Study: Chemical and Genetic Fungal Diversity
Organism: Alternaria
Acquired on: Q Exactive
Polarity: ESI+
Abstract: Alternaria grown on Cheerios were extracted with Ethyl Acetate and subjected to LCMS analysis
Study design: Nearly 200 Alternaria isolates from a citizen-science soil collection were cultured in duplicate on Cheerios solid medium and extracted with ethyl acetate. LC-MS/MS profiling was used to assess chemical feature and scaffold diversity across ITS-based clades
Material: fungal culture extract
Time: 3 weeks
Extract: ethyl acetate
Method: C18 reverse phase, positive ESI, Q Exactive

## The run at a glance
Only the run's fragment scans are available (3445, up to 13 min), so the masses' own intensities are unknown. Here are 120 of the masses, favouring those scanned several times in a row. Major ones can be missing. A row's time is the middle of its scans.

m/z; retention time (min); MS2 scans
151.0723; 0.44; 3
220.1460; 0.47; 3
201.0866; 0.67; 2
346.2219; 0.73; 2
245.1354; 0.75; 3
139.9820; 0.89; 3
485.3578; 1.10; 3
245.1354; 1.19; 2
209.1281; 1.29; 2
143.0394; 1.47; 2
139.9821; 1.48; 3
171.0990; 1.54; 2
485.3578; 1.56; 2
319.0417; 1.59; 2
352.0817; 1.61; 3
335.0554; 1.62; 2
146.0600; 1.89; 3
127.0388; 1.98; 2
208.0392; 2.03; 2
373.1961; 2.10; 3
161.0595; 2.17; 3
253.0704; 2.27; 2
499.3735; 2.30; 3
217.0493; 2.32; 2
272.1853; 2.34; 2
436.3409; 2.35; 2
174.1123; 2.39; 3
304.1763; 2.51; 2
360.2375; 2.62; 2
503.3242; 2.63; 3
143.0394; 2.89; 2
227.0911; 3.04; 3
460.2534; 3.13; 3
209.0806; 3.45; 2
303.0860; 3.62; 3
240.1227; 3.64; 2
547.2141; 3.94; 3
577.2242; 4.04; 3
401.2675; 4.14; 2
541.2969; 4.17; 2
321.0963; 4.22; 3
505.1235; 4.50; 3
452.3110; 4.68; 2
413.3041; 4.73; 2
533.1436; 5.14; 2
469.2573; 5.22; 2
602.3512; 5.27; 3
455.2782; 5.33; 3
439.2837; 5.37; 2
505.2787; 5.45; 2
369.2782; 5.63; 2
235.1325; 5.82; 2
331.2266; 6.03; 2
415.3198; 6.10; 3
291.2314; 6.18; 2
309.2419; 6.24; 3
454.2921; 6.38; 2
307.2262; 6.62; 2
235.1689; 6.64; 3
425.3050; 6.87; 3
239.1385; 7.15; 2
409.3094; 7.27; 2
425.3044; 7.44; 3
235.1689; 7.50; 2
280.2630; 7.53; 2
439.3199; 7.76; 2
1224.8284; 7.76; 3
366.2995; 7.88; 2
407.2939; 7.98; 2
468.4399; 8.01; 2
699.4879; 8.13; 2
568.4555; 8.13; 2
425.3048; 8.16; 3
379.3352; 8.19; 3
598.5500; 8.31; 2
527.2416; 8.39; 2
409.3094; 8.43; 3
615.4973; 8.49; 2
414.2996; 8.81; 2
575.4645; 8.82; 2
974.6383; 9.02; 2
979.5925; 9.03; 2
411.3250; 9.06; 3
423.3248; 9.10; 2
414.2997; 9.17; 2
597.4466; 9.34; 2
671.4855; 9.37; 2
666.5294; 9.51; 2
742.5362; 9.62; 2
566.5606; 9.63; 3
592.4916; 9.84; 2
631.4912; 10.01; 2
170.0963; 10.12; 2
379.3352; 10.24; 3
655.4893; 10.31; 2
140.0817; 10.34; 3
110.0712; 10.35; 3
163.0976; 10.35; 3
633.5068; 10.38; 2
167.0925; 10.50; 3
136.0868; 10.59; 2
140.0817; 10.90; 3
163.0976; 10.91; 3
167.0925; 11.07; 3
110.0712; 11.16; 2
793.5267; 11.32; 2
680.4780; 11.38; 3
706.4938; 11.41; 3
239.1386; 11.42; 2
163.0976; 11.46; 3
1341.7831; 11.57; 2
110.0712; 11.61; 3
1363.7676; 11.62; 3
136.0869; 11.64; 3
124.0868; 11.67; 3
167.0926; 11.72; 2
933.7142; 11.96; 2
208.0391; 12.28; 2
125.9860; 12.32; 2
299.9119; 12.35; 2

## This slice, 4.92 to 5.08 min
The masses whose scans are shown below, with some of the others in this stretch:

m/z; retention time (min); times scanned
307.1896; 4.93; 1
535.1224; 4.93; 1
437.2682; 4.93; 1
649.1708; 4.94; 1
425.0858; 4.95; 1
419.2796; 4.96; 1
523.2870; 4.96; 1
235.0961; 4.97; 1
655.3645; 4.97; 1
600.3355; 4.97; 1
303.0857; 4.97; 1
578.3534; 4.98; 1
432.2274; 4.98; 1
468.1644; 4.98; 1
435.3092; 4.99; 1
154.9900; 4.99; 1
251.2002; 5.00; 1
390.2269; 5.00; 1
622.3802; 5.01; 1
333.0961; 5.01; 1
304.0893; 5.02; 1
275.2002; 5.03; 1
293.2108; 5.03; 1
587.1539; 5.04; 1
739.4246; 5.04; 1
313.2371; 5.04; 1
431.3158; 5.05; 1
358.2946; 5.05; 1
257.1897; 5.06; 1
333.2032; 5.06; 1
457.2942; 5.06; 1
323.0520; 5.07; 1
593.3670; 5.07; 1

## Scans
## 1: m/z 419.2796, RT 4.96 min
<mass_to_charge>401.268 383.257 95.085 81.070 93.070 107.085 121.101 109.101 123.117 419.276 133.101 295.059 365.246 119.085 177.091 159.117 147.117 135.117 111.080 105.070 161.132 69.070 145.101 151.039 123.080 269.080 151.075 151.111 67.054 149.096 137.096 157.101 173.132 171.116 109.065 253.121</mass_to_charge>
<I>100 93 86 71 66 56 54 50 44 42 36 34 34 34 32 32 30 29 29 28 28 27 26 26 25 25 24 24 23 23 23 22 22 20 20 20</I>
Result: C25H39O5+; most likely C25H38O5 as [M+H]+. No structure assigned. Confidence 0.86.
Peaks: 419.276 C25H39O5+ precursor; 401.268 C25H37O4+ loss of H2O; 383.257 C25H35O3+ loss of 2 H2O; 365.246 C25H33O2+ loss of 3 H2O; 177.091 C11H13O2+; 173.132 C13H17+; 171.116 C13H15+; 161.132 C12H17+; 159.117 C12H15+; 157.101 C12H13+; 151.111 C10H15O+; 151.075 C9H11O2+; 151.039 C8H7O3+; 149.096 C10H13O+; 147.117 C11H15+; 145.101 C11H13+; 137.096 C9H13O+; 135.117 C10H15+; 133.101 C10H13+; 123.117 C9H15+; 123.080 C8H11O+; 119.085 C9H11+; 111.080 C7H11O+; 109.101 C8H13+; 109.065 C7H9O+; 107.085 C8H11+; 105.070 C8H9+; 95.085 C7H11+; 93.070 C7H9+; 81.070 C6H9+; 69.070 C5H9+; 67.054 C5H7+

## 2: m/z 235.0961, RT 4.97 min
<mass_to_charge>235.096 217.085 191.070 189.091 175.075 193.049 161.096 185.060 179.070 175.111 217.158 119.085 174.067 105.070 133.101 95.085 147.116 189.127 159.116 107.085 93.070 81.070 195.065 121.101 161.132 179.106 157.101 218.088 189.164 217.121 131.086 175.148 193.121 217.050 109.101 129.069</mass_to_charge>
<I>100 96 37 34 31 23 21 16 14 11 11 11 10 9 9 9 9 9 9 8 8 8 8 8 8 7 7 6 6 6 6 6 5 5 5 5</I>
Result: Composition C13H15O4+; not identified further. Confidence 1.00.
Peaks: 235.096 C13H15O4+ precursor; 217.085 C13H13O3+ loss of H2O; 195.065 C10H11O4+ loss of C3H4; 193.049 C10H9O4+ loss of C3H6; 191.070 C11H11O3+ loss of C2H4O; 189.091 C12H13O2+ loss of CH2O2; 185.060 C12H9O2+; 179.106 C11H15O2+ loss of C2O2; 179.070 C10H11O3+ loss of C3H4O; 175.075 C11H11O2+ loss of C2H4O2; 174.067 C11H10O2+•; 161.096 C11H13O+ loss of C2H2O3; 157.101 C12H13+ loss of CH2O4; 147.116 C11H15+ loss of C2O4; 133.101 C10H13+; 131.086 C10H11+; 129.069 C10H9+; 119.085 C9H11+; 107.085 C8H11+; 105.070 C8H9+; 95.085 C7H11+; 93.070 C7H9+; 81.070 C6H9+

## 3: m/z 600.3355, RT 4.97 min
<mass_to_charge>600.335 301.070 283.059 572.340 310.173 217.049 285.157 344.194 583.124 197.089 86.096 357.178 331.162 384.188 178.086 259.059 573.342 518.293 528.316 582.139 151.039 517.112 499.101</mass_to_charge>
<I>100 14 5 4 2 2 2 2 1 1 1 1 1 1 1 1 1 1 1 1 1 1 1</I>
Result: [M+Na]+ of C29H47N5O7; a weak lead is destruxin A, C=CCC1OC(=O)CCNC(=O)C(C)N(C)C(=O)C(C(C)C)N(C)C(=O)C(C(C)CC)NC(=O)C2CCCN2C1=O or something close to it. Confidence 0.59. Class: Peptidomimetics.
Peaks: 600.335 C29H47N5NaO7+ precursor; 572.340 C28H47N5NaO6+ loss of CO; 518.293 C24H41N5NaO6+ loss of C5H6O; 357.178 C18H26N2NaO4+; 310.173 C13H25N3NaO4+; 285.157 C15H22N2NaO2+; 197.089 C7H14N2NaO3+; 178.086 C10H12NO2+; 151.039 C8H7O3+; 86.096 C5H12N+

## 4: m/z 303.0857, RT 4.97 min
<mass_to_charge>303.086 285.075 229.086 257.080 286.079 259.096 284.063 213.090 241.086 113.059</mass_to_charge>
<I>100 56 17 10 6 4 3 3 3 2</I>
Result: Composition C16H15O6+; not identified further. May be an in-source fragment. Confidence 1.00.
Peaks: 303.086 C16H15O6+ precursor; 285.075 C16H13O5+ loss of H2O; 259.096 C15H15O4+ loss of CO2; 257.080 C15H13O4+ loss of CH2O2; 241.086 C15H13O3+ loss of CH2O3; 229.086 C14H13O3+ loss of C2H2O3; 213.090 C14H13O2+ loss of C2H2O4; 113.059 C6H9O2+

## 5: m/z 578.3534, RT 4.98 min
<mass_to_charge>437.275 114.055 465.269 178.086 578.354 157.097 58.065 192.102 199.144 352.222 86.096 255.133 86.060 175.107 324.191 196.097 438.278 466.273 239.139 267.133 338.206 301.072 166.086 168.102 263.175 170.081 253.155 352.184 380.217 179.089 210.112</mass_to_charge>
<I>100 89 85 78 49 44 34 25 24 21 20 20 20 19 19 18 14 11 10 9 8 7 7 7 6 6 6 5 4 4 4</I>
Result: Appears at about the same time as scan 3, and the two masses fit one molecule, C29H47N5O7, as [M+Na]+ there and [M+H]+ here. C29H47N5O7, seen as [M+H]+. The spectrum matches destruxin A, C=CCC1OC(=O)CCNC(=O)C(C)N(C)C(=O)C(C(C)C)N(C)C(=O)C(C(C)CC)NC(=O)C2CCCN2C1=O (MSI level 2). No standard was run, so an isomer is possible. Belongs to Organic acids and derivatives > Peptidomimetics.
Peaks: 578.354 C29H48N5O7+ precursor; 465.269 C23H37N4O6+; 437.275 C22H37N4O5+; 380.217 C19H30N3O5+; 352.222 C18H30N3O4+; 324.191 C16H26N3O4+; 267.133 C13H19N2O4+; 263.175 C15H23N2O2+; 255.133 C12H19N2O4+; 239.139 C12H19N2O3+; 199.144 C10H19N2O2+; 196.097 C10H14NO3+; 178.086 C10H12NO2+; 175.107 C7H15N2O3+; 170.081 C8H12NO3+; 168.102 C9H14NO2+; 166.086 C9H12NO2+; 157.097 C7H13N2O2+; 114.055 C5H8NO2+; 86.096 C5H12N+; 86.060 C4H8NO+; 58.065 C3H8N+

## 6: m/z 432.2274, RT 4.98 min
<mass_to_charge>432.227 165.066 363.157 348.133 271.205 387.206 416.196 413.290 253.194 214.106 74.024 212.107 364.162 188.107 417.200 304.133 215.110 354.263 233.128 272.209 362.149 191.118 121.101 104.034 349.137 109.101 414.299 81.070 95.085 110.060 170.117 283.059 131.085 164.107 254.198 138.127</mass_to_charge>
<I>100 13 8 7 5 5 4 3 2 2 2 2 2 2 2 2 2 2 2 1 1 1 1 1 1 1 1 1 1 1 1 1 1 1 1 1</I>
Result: C26H29N3O3, [M+H]+: 6-epi-stephacidin A or an isomer (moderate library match). CC1(C)C=Cc2c(ccc3c4c([nH]c23)C(C)(C)C2CC35CCCN3C(=O)C2(C4)NC5=O)O1. Class: Quinolines and derivatives.
Peaks: 432.227 C26H30N3O3+ precursor; 416.196 C25H26N3O3+ loss of CH4; 387.206 C25H27N2O2+ loss of CH3NO; 363.157 C21H21N3O3+•; 362.149 C21H20N3O3+ loss of C5H10; 348.133 C20H18N3O3+ loss of C6H12; 304.133 C20H18NO2+; 233.128 C13H17N2O2+; 212.107 C14H14NO+; 191.118 C11H15N2O+; 188.107 C12H14NO+; 165.066 C8H9N2O2+; 164.107 C10H14NO+; 138.127 C9H16N+; 110.060 C6H8NO+

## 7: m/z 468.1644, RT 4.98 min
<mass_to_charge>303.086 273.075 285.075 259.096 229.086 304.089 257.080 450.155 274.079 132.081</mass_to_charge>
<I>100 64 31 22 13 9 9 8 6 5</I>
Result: Composition C25H26NO8+; not identified further. Confidence 0.99.
Peaks: 450.155 C25H24NO7+ loss of H2O; 303.086 C16H15O6+; 285.075 C16H13O5+; 273.075 C15H13O5+; 259.096 C15H15O4+; 257.080 C15H13O4+; 229.086 C14H13O3+; 132.081 C9H10N+

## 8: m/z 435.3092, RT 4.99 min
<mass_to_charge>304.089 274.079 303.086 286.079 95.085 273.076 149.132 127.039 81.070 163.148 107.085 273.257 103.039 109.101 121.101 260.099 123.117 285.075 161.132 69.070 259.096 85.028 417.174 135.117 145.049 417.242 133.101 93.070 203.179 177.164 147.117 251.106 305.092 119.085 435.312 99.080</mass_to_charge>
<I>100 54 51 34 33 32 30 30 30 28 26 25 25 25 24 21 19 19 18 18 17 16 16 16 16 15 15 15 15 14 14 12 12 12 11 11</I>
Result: Composition C26H43O5+; not identified further. Confidence 0.92. Class: Prenol lipids. A better scan would help confirm this.
Peaks: 435.312 C26H43O5+ precursor; 273.257 C20H33+; 203.179 C15H23+; 177.164 C13H21+; 163.148 C12H19+; 161.132 C12H17+; 149.132 C11H17+; 147.117 C11H15+; 145.049 C6H9O4+; 135.117 C10H15+; 133.101 C10H13+; 127.039 C6H7O3+; 123.117 C9H15+; 119.085 C9H11+; 109.101 C8H13+; 107.085 C8H11+; 103.039 C4H7O3+; 99.080 C6H11O+; 95.085 C7H11+; 93.070 C7H9+; 85.028 C4H5O2+; 81.070 C6H9+; 69.070 C5H9+

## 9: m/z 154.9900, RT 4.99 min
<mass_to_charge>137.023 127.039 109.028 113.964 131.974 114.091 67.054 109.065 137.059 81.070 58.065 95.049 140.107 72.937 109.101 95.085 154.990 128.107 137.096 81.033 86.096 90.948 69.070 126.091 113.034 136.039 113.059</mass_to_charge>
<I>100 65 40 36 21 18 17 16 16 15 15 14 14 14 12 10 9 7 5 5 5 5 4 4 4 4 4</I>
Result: Likely iron adduct ion: FeC4H7N2O+. A better scan would help confirm this. Confidence 0.91.

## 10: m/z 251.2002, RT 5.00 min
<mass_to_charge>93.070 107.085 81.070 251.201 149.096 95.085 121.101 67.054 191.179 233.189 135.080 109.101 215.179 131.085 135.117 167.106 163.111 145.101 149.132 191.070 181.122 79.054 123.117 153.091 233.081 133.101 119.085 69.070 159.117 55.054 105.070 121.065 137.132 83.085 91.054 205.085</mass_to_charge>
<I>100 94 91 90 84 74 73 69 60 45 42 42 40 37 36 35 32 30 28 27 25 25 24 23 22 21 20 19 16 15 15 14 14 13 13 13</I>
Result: Composition C16H27O2+; not identified further. Confidence 1.00. Class: Fatty Acyls.
Peaks: 251.201 C16H27O2+ precursor; 233.189 C16H25O+ loss of H2O; 215.179 C16H23+ loss of 2 H2O; 191.179 C14H23+ loss of C2H4O2; 181.122 C11H17O2+ loss of C5H10; 167.106 C10H15O2+ loss of C6H12; 163.111 C11H15O+ loss of C5H12O; 153.091 C9H13O2+ loss of C7H14; 149.132 C11H17+; 149.096 C10H13O+; 137.132 C10H17+; 135.117 C10H15+; 135.080 C9H11O+; 133.101 C10H13+; 131.085 C10H11+; 123.117 C9H15+; 121.065 C8H9O+; 119.085 C9H11+; 109.101 C8H13+; 107.085 C8H11+; 105.070 C8H9+; 95.085 C7H11+; 93.070 C7H9+; 91.054 C7H7+; 83.085 C6H11+; 81.070 C6H9+; 79.054 C6H7+; 69.070 C5H9+; 67.054 C5H7+; 55.054 C4H7+

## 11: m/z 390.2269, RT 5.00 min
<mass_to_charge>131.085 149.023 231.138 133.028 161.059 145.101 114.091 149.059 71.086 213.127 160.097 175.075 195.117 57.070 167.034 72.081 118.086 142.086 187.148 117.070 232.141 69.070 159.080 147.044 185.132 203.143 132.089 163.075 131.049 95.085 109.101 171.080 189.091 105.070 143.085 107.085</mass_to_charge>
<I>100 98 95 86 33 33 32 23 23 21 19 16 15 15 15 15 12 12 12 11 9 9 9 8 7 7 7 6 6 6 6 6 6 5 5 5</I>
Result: Composition C22H32NO5+; not identified further. Confidence 1.00. Class: Naphthofurans.
Peaks: 231.138 C15H19O2+; 213.127 C15H17O+; 203.143 C14H19O+; 195.117 C15H15+; 189.091 C12H13O2+; 187.148 C14H19+; 185.132 C14H17+; 175.075 C11H11O2+; 171.080 C12H11O+; 167.034 C8H7O4+; 163.075 C10H11O2+; 161.059 C10H9O2+; 160.097 C7H14NO3+; 159.080 C11H11O+; 149.059 C9H9O2+; 149.023 C8H5O3+; 147.044 C9H7O2+; 145.101 C11H13+; 143.085 C11H11+; 142.086 C7H12NO2+; 133.028 C8H5O2+; 131.085 C10H11+; 131.049 C9H7O+; 118.086 C5H12NO2+; 117.070 C9H9+; 114.091 C6H12NO+; 109.101 C8H13+; 107.085 C8H11+; 105.070 C8H9+; 95.085 C7H11+; 72.081 C4H10N+; 71.086 C5H11+; 69.070 C5H9+; 57.070 C4H9+

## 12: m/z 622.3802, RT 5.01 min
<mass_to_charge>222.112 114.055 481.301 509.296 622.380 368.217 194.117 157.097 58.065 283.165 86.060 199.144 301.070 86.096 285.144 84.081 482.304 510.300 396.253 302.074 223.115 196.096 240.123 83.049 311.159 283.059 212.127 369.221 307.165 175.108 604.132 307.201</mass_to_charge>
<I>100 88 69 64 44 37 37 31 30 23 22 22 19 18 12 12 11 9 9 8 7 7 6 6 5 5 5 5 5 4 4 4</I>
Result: Level 3: related to the [M+H]+ ion of destruxin A, C=CCC1OC(=O)CCNC(=O)C(C)N(C)C(=O)C(C(C)C)N(C)C(=O)C(C(C)CC)NC(=O)C2CCCN2C1=O, with +C2H4O (+44.0262 Da). 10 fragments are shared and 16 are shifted. Likely C31H51N5O8, observed as [M+H]+. The scaffold is a hypothesis.
Peaks: 622.380 C31H52N5O8+ precursor; 509.296 C25H41N4O7+; 481.301 C24H41N4O6+; 396.253 C25H34NO3+; 368.217 C18H30N3O5+; 311.159 C15H23N2O5+; 307.201 C17H27N2O3+; 283.165 C14H23N2O4+; 240.123 C12H18NO4+; 222.112 C12H16NO3+; 212.127 C11H18NO3+; 196.096 C10H14NO3+; 194.117 C11H16NO2+; 175.108 C7H15N2O3+; 157.097 C7H13N2O2+; 114.055 C5H8NO2+; 86.096 C5H12N+; 86.060 C4H8NO+; 58.065 C3H8N+

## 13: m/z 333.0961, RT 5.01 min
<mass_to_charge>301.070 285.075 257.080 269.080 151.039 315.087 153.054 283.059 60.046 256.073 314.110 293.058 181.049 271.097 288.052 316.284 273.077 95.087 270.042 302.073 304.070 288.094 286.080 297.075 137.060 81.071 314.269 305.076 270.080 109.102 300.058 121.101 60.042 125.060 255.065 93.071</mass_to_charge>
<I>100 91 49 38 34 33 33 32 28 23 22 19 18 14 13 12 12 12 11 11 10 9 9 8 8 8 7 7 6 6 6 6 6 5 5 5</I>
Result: C17H17O7+; most likely C17H16O7 as [M+H]+. No structure assigned. Confidence 0.98.
Peaks: 301.070 C16H13O6+ loss of CH4O; 297.075 C17H13O5+ loss of 2 H2O; 285.075 C16H13O5+ loss of CH4O2; 283.059 C16H11O5+; 269.080 C16H13O4+ loss of CH2O2 + H2O; 257.080 C15H13O4+ loss of C2H4O3; 256.073 C15H12O4+•; 255.065 C15H11O4+ loss of C2H6O3; 181.049 C9H9O4+; 153.054 C8H9O3+; 151.039 C8H7O3+; 137.060 C8H9O2+; 125.060 C7H9O2+

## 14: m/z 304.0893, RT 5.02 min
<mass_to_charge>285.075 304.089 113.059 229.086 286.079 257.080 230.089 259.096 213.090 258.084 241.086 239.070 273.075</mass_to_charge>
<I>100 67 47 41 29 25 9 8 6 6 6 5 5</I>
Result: C16H15O6+; most likely C16H14O6 as [M+H]+. No structure assigned. What was isolated is the M+1 isotope of that ion. Confidence 0.81.

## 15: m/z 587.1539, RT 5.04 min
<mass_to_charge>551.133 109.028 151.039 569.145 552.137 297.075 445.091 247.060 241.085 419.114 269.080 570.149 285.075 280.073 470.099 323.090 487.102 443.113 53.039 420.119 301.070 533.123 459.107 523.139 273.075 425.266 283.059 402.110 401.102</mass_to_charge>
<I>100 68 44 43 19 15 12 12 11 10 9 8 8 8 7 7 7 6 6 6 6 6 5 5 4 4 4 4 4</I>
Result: C32H27O11+; most likely C32H26O11 as [M+H]+. No structure assigned. Confidence 0.99.
Peaks: 569.145 C32H25O10+ loss of H2O; 551.133 C32H23O9+ loss of 2 H2O; 533.123 C32H21O8+ loss of 3 H2O; 523.139 C31H23O8+ loss of CH2O2 + H2O; 487.102 C27H19O9+; 459.107 C26H19O8+; 445.091 C25H17O8+; 443.113 C26H19O7+; 401.102 C24H17O6+; 323.090 C19H15O5+; 301.070 C16H13O6+; 297.075 C17H13O5+; 285.075 C16H13O5+; 283.059 C16H11O5+; 273.075 C15H13O5+; 269.080 C16H13O4+; 247.060 C13H11O5+; 241.085 C15H13O3+; 151.039 C8H7O3+; 109.028 C6H5O2+; 53.039 C4H5+

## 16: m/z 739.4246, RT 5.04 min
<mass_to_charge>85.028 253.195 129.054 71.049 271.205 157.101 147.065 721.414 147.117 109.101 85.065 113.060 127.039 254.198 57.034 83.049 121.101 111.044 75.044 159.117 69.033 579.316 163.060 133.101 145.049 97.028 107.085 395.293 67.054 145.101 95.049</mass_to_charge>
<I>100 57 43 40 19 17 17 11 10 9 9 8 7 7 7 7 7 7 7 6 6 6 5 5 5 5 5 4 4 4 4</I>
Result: [M+H]+ of C39H62O13; a weak lead is CC1OC(OC2C(OC3CCC4(C)C(=CCC5C4CCC4(C)C5CC5OC6(CCC(CO)CO6)C(C)C54)C3)OC(CO)C(O)C2O)C(O)C(O)C1O or something close to it. Confidence 0.52. Class: Steroids and steroid derivatives.
Peaks: 721.414 C39H61O12+ loss of H2O; 579.316 C31H47O10+; 395.293 C27H39O2+; 271.205 C19H27O+; 253.195 C19H25+; 163.060 C6H11O5+; 159.117 C12H15+; 157.101 C12H13+; 147.117 C11H15+; 147.065 C6H11O4+; 145.101 C11H13+; 145.049 C6H9O4+; 133.101 C10H13+; 129.054 C6H9O3+; 127.039 C6H7O3+; 113.060 C6H9O2+; 111.044 C6H7O2+; 109.101 C8H13+; 107.085 C8H11+; 97.028 C5H5O2+; 95.049 C6H7O+; 85.065 C5H9O+; 85.028 C4H5O2+; 83.049 C5H7O+; 75.044 C3H7O2+; 71.049 C4H7O+; 69.033 C4H5O+; 67.054 C5H7+; 57.034 C3H5O+

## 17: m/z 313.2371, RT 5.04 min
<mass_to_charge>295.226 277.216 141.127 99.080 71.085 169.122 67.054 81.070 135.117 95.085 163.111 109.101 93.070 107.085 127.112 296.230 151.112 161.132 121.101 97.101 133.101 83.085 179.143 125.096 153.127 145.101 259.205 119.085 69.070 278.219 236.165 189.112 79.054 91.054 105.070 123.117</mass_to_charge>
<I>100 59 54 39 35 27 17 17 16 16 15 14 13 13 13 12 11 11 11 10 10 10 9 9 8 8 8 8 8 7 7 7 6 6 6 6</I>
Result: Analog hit: FA 18:2;O | [M+H]+ | delta +15.9949 | +O. (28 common, 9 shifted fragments) Likely C18H32O4, observed as [M+H]+. Most simply an extra oxygen (hydroxylated or oxidized form), position undetermined. The formula is firmer than the structure.
Peaks: 295.226 C18H31O3+ loss of H2O; 277.216 C18H29O2+ loss of 2 H2O; 259.205 C18H27O+ loss of 3 H2O; 179.143 C12H19O+; 169.122 C10H17O2+; 163.111 C11H15O+; 161.132 C12H17+; 153.127 C10H17O+; 151.112 C10H15O+; 145.101 C11H13+; 135.117 C10H15+; 133.101 C10H13+; 127.112 C8H15O+; 125.096 C8H13O+; 123.117 C9H15+; 119.085 C9H11+; 109.101 C8H13+; 107.085 C8H11+; 105.070 C8H9+; 99.080 C6H11O+; 97.101 C7H13+; 95.085 C7H11+; 93.070 C7H9+; 91.054 C7H7+; 83.085 C6H11+; 81.070 C6H9+; 79.054 C6H7+; 71.085 C5H11+; 69.070 C5H9+; 67.054 C5H7+

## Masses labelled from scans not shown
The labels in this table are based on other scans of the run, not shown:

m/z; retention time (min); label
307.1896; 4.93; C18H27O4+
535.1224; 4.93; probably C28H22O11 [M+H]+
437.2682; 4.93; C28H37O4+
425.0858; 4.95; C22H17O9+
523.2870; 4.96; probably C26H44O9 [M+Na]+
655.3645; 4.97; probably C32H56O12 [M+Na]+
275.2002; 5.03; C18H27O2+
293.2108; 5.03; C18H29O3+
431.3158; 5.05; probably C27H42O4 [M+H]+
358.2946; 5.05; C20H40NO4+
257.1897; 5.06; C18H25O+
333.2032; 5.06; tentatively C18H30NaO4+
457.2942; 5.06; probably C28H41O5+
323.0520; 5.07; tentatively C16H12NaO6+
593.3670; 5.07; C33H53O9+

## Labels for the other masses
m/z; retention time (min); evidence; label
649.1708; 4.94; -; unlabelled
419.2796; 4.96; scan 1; probably C25H38O5 [M+H]+
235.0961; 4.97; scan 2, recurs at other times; C13H15O4+ (perhaps background, or a peak's tail)
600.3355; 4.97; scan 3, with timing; probably [M+Na]+ of the molecule that gives 578.3534 (putatively destruxin A or an isomer)
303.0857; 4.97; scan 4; C16H15O6+
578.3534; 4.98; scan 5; putatively destruxin A or an isomer, C29H47N5O7 [M+H]+
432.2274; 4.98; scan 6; tentatively 6-epi-stephacidin A or an isomer, C26H29N3O3 [M+H]+
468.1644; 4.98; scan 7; C25H26NO8+
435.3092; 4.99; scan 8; probably C26H43O5+
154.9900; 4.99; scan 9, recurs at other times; probably an iron adduct ion (perhaps background, or a peak's tail)
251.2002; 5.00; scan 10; C16H27O2+
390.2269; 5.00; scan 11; C22H32NO5+
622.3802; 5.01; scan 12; probably C31H51N5O8 [M+H]+
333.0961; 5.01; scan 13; probably C17H16O7 [M+H]+
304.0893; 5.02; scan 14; perhaps an isotope peak of C16H15O6+
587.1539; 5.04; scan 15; probably C32H26O11 [M+H]+
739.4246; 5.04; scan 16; tentatively CC1OC(OC2C(OC3CCC4(C)C(=CCC5C4CCC4(C)C5CC5OC6(CCC(CO)CO6)C(C)C54)C3)OC(CO)C(O)C2O)C(O)C(O)C1O or an isomer, C39H62O13 [M+H]+
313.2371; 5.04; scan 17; probably C18H32O4 [M+H]+

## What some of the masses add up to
- At 4.98 min, 2 masses probably come from one molecule, putatively destruxin A or an isomer (C29H47N5O7): 578.3534 [M+H]+ and 600.3355 [M+Na]+.